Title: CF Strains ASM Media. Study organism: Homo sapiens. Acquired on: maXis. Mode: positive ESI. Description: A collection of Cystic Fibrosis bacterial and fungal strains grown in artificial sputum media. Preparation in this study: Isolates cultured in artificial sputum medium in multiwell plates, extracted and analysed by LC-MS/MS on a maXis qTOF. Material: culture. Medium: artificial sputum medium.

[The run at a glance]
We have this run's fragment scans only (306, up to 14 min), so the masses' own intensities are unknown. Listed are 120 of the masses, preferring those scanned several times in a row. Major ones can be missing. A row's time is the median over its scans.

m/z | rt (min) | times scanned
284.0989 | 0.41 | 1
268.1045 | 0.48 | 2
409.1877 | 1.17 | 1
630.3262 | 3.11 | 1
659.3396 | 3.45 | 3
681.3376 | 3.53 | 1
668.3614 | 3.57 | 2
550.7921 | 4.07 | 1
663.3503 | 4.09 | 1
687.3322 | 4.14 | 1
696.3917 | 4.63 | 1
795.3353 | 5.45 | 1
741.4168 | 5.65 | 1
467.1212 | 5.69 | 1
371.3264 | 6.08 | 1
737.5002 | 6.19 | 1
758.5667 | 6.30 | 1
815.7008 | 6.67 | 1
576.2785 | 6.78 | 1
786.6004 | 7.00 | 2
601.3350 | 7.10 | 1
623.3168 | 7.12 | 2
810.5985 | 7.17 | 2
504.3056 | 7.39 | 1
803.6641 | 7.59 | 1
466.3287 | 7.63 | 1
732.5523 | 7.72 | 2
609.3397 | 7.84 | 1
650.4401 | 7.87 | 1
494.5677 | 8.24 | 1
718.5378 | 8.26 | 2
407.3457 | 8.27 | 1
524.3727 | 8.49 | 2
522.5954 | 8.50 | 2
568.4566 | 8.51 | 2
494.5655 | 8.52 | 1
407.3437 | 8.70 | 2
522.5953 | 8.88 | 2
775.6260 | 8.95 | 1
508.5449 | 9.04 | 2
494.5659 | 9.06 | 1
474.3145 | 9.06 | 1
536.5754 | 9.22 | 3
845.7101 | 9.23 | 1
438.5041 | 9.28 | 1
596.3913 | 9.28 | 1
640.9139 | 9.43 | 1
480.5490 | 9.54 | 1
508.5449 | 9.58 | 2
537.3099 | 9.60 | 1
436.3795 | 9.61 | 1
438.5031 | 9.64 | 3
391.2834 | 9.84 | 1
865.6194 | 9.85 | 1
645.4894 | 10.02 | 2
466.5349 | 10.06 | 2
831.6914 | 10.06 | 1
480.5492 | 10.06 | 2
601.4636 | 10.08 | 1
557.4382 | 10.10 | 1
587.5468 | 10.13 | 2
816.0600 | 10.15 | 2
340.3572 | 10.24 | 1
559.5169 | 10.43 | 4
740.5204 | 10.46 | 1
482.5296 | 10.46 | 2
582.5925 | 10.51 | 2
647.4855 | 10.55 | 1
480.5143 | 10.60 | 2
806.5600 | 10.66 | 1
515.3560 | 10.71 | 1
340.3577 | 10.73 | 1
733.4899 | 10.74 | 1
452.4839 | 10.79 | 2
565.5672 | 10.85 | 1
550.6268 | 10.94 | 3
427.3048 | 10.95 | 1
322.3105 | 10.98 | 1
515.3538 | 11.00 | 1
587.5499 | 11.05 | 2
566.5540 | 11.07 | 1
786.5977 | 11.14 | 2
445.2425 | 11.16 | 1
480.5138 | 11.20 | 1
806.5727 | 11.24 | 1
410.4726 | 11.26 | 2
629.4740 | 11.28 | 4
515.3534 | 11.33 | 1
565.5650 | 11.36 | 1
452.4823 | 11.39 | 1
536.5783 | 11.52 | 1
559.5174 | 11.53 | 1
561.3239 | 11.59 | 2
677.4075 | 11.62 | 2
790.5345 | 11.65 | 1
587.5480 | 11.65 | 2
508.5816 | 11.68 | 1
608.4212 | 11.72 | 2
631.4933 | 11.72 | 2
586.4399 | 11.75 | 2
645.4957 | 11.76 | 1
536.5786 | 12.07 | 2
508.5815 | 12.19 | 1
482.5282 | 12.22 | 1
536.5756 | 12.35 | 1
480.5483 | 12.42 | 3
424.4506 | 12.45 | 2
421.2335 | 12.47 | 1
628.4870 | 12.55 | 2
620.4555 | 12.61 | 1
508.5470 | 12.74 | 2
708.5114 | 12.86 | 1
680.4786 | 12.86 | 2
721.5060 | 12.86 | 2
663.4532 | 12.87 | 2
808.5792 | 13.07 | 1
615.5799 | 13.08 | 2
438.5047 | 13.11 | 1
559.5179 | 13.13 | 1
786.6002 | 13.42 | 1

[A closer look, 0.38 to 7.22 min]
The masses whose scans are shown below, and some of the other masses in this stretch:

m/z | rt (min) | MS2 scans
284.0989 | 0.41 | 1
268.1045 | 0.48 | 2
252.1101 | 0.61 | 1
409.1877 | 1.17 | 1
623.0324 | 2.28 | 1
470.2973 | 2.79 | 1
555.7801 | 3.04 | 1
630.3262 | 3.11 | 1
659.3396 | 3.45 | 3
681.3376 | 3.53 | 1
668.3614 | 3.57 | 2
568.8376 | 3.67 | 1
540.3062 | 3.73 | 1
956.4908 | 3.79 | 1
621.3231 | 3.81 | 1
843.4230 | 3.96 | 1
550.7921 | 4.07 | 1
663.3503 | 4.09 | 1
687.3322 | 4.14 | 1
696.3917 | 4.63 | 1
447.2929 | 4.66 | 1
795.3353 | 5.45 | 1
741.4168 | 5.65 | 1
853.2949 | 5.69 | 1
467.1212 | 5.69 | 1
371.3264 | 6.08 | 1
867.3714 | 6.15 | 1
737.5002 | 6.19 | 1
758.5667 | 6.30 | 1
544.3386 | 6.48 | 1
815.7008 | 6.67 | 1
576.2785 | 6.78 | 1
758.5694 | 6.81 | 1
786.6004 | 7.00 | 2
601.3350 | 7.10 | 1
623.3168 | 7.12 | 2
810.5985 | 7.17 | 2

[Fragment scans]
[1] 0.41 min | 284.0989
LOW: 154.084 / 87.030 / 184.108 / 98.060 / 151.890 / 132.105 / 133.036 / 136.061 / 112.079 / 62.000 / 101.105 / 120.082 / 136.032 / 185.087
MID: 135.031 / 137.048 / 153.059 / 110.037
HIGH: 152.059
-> [M+H]+ of C10H13N5O5; best candidate, uncertain: Guanosine, Nc1nc2c(ncn2C2OC(CO)C(O)C2O)c(=O)[nH]1. (p = 0.68).
Chance of each structure for C10H13N5O5 [M+H]+: 0.68 Guanosine, Nc1nc2c(ncn2C2OC(CO)C(O)C2O)c(=O)[nH]1; 0.32 not listed

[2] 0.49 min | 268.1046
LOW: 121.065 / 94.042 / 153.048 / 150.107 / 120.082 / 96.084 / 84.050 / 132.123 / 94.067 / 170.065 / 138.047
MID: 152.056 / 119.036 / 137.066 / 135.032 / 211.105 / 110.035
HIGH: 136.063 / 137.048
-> Mass differences fit C5H8O4 to 136.063. Fragments: 152.056 C5H6N5O+, 136.063 C5H6N5+, 119.036 C5H3N4+, 110.035 C4H4N3O+. [M+H]+ of C10H13N5O4; best candidate, uncertain: Adenosine, Nc1ncnc2c1ncn2C1OC(CO)C(O)C1O. (p = 0.62). Likely class: Purine nucleosides.
Chance of each structure for C10H13N5O4 [M+H]+: 0.62 Adenosine, Nc1ncnc2c1ncn2C1OC(CO)C(O)C1O; 0.03 2'-Deoxyguanosine, N=c1nc(O)c2ncn(C3CC(O)C(CO)O3)c2[nH]1; 0.35 not listed

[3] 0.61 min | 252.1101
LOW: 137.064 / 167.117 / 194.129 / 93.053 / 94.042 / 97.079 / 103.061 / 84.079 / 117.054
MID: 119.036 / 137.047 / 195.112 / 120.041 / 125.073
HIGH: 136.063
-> Tentatively Deoxyadenosine, Nc1ncnc2c1ncn2C1CC(O)C(CO)O1 or a related isomer (C10H13N5O3, [M+H]+). (p = 0.65).
Chance of each structure for C10H13N5O3 [M+H]+: 0.40 Deoxyadenosine, Nc1ncnc2c1ncn2C1CC(O)C(CO)O1; 0.06 5'-deoxyadenosine, CC1OC(n2cnc3c(N)ncnc32)C(O)C1O; 0.05 cordycepin, Nc1ncnc2c1ncn2C1OC(CO)CC1O; 0.49 not listed

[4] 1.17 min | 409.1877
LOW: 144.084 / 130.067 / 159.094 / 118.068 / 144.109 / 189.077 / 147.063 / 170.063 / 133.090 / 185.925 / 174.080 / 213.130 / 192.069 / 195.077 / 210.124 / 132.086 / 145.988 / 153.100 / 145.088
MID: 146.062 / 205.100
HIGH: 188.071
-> Fragment formulas: 205.100 C16H13+, 188.071 C11H10NO2+. Likely formula C22H24N4O4 ([M+H]+, ion C22H25N4O4+). (p = 0.88)

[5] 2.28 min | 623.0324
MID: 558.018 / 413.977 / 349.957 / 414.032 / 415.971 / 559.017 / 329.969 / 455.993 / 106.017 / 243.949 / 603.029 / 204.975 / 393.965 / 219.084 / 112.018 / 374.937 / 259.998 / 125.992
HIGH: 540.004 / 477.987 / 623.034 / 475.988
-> Mass differences fit HF to 603.029, CH2O2 + H2O to 559.017. No formula scored well. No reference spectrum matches.

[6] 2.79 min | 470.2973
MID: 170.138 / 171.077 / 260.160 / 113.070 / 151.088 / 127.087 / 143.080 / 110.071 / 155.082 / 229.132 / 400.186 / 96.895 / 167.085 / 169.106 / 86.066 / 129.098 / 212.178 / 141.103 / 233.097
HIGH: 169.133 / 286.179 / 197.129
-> By mass alone: 141.103 C7H13N2O+. No formula scored well. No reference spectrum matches.

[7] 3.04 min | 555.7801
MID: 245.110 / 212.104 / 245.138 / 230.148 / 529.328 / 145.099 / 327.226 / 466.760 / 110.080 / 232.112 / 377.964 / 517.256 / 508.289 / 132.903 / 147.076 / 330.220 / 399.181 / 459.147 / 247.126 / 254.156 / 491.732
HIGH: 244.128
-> By mass alone: 147.076 C5H11N2O3+. No formula scored well. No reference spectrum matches.

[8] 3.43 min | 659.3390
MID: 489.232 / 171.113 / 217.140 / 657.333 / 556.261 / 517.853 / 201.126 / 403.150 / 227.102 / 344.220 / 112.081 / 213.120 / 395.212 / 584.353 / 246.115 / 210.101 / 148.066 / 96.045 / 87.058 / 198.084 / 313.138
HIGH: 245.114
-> Likely CC(NC(=O)C(N)C(C)C)C(=O)N1CCCC1C(=O)NC(Cc1ccccc1)C(=O)N1CCCC1C(=O)NC(CCC(=O)O)C(=O)O or a close isomer (C32H46N6O9, [M+H]+). (p = 0.73) Likely class: Carboxylic acids and derivatives. A better scan would help confirm this.

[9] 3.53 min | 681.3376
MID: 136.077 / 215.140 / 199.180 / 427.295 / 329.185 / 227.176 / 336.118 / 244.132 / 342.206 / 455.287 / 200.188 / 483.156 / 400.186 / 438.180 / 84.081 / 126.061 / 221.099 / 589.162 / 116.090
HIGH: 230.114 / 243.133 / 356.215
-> By mass alone: 136.077 C8H10NO+, 84.081 C5H10N+. No formula scored well. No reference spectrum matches.

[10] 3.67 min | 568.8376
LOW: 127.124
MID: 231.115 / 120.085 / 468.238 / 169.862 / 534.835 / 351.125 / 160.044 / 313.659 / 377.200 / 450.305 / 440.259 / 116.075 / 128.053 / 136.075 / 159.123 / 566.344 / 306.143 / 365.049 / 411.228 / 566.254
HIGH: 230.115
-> By mass alone: 159.123 C6H15N4O+, 127.124 C7H15N2+. No formula scored well. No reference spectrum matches.

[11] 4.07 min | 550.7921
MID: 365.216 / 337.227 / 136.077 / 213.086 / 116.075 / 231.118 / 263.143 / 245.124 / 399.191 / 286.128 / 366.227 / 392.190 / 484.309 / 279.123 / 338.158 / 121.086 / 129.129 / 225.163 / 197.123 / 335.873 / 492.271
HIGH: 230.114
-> By mass alone: 129.129 C8H17O+, 121.086 C5H13O3+. No formula scored well. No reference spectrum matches.

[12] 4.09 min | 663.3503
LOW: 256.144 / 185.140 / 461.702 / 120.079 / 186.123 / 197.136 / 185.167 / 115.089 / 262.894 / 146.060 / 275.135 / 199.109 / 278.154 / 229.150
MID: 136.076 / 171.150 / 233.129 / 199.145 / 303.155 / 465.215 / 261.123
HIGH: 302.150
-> Tentative composition C35H47N6O7+. (p = 0.57).
Chance of each structure for C35H46N6O7 [M+H]+: 0.32 Tynorphin, CC(C)C(N)C(=O)NC(C(=O)NC(Cc1ccc(O)cc1)C(=O)N1CCCC1C(=O)NC(Cc1c[nH]c2ccccc12)C(=O)O)C(C)C; 0.09 CC(C)C(NC(=O)C(N)Cc1ccc(O)cc1)C(=O)NC(C(=O)N1CCCC1C(=O)NC(Cc1c[nH]c2ccccc12)C(=O)O)C(C)C; 0.59 not listed

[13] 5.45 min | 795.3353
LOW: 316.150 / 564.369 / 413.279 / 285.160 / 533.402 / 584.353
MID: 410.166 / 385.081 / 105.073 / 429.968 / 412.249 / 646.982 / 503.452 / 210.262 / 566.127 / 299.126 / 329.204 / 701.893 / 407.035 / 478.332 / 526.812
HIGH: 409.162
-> Tentative composition C44H52NaO12+. This ion alone may not settle the call. (p = 0.50)

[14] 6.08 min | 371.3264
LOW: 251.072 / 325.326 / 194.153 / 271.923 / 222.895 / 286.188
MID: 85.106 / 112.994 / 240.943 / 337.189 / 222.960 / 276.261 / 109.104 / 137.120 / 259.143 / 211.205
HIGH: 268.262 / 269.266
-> Peaks explained: 268.262 C17H34NO+, 211.205 C14H27O+. Tentative composition C21H43N2O3+. Some main peaks are unassigned, so the spectrum may be mixed.

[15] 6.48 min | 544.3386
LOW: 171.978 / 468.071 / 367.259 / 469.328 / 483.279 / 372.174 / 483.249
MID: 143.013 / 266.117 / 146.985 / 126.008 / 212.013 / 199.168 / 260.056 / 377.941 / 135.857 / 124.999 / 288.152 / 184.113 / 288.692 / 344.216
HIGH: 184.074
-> Likely formula C28H50NO7P ([M+H]+, ion C28H51NO7P+). (p = 0.71)

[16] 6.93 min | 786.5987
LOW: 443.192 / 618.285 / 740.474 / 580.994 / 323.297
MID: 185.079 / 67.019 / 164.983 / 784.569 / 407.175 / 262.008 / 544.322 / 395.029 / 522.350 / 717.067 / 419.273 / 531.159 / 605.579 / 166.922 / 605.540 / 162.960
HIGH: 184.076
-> Fragment formulas: 184.076 C12H10NO+, 67.019 C4H3O+. Tentative composition C44H85NO8P+.

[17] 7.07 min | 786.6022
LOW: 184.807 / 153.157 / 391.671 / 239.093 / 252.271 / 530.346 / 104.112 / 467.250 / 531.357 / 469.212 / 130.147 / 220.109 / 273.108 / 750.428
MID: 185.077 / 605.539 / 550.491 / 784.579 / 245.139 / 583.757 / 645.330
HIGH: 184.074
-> Fragment formulas: 245.139 C12H21O5+, 184.074 C5H15NO4P+. Fragments are those of a phosphatidylcholine. Mass fits PC 36:2, C44H84NO8P, as [M+H]+.

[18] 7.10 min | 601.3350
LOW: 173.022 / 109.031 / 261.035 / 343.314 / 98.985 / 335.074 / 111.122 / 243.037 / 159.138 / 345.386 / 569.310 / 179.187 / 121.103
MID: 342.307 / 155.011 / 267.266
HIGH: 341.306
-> Fragment formulas: 341.306 C21H41O3+, 267.266 C18H35O+, 155.011 C3H8O5P+. Probably LPI 18:0, C27H53O12P, as [M+H]+. (p = 0.76)

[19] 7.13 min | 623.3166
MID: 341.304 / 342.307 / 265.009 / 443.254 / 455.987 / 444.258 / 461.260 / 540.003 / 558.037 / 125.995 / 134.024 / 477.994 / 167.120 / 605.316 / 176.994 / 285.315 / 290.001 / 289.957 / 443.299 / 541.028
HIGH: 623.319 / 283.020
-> Comes out with scan 18, and the two masses fit one molecule, C27H53O12P, as [M+H]+ there and [M+Na]+ here. So this ion is probably C27H53NaO12P+.

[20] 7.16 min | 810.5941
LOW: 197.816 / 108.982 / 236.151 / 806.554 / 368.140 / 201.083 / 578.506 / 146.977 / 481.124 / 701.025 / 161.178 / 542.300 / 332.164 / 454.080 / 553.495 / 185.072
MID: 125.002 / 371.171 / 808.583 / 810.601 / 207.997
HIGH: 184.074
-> Tentatively the lipid PC 38:4 (C46H84NO8P, [M+H]+). A better scan would help confirm this. (p = 0.67)

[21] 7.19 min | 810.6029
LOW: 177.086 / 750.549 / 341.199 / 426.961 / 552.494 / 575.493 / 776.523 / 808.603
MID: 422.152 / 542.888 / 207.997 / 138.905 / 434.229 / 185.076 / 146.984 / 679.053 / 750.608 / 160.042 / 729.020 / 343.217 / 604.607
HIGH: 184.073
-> Probably PC 38:4, C46H84NO8P, as [M+H]+. (p = 0.74)

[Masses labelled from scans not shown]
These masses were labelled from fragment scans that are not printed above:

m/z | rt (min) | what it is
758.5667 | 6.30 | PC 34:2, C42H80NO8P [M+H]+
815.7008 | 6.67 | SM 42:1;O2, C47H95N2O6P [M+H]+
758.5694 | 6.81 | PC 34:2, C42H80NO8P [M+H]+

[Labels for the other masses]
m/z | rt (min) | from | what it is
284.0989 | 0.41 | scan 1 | tentatively Guanosine, C10H13N5O5 [M+H]+
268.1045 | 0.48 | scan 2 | tentatively Adenosine, C10H13N5O4 [M+H]+
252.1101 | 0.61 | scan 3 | tentatively Deoxyadenosine or an isomer, C10H13N5O3 [M+H]+
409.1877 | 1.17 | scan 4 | probably C22H24N4O4 [M+H]+
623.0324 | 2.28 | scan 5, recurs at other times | unlabelled (perhaps background, or a peak's tail)
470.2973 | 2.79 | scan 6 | unlabelled
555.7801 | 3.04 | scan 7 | unlabelled
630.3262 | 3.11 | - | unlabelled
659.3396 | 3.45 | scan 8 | likely CC(NC(=O)C(N)C(C)C)C(=O)N1CCCC1C(=O)NC(Cc1ccccc1)C(=O)N1CCCC1C(=O)NC(CCC(=O)O)C(=O)O or an isomer, C32H46N6O9 [M+H]+
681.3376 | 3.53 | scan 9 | unlabelled
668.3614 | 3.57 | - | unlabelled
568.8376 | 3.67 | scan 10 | unlabelled
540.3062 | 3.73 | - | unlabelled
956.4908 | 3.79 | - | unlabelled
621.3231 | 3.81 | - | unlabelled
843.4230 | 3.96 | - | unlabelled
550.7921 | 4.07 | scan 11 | unlabelled
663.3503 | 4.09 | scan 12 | tentatively C35H47N6O7+
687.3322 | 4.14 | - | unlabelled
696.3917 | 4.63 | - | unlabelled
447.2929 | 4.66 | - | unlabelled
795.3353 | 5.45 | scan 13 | tentatively C44H52NaO12+
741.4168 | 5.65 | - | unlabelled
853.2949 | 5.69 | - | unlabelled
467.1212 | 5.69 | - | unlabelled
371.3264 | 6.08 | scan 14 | tentatively C21H43N2O3+ (the spectrum may be mixed)
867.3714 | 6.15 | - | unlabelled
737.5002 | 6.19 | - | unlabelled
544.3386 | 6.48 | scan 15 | probably C28H50NO7P [M+H]+
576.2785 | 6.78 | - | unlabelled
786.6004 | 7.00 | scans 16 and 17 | PC 36:2, C44H84NO8P [M+H]+
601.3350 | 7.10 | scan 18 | likely LPI 18:0, C27H53O12P [M+H]+
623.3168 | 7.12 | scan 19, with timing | probably [M+Na]+ of the molecule that gives 601.3350 (likely LPI 18:0)
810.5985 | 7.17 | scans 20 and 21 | likely PC 38:4, C46H84NO8P [M+H]+

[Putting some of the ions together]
- At 7.10 min, 2 masses probably come from one molecule, likely LPI 18:0 (C27H53O12P): 601.3350 [M+H]+ and 623.3168 [M+Na]+.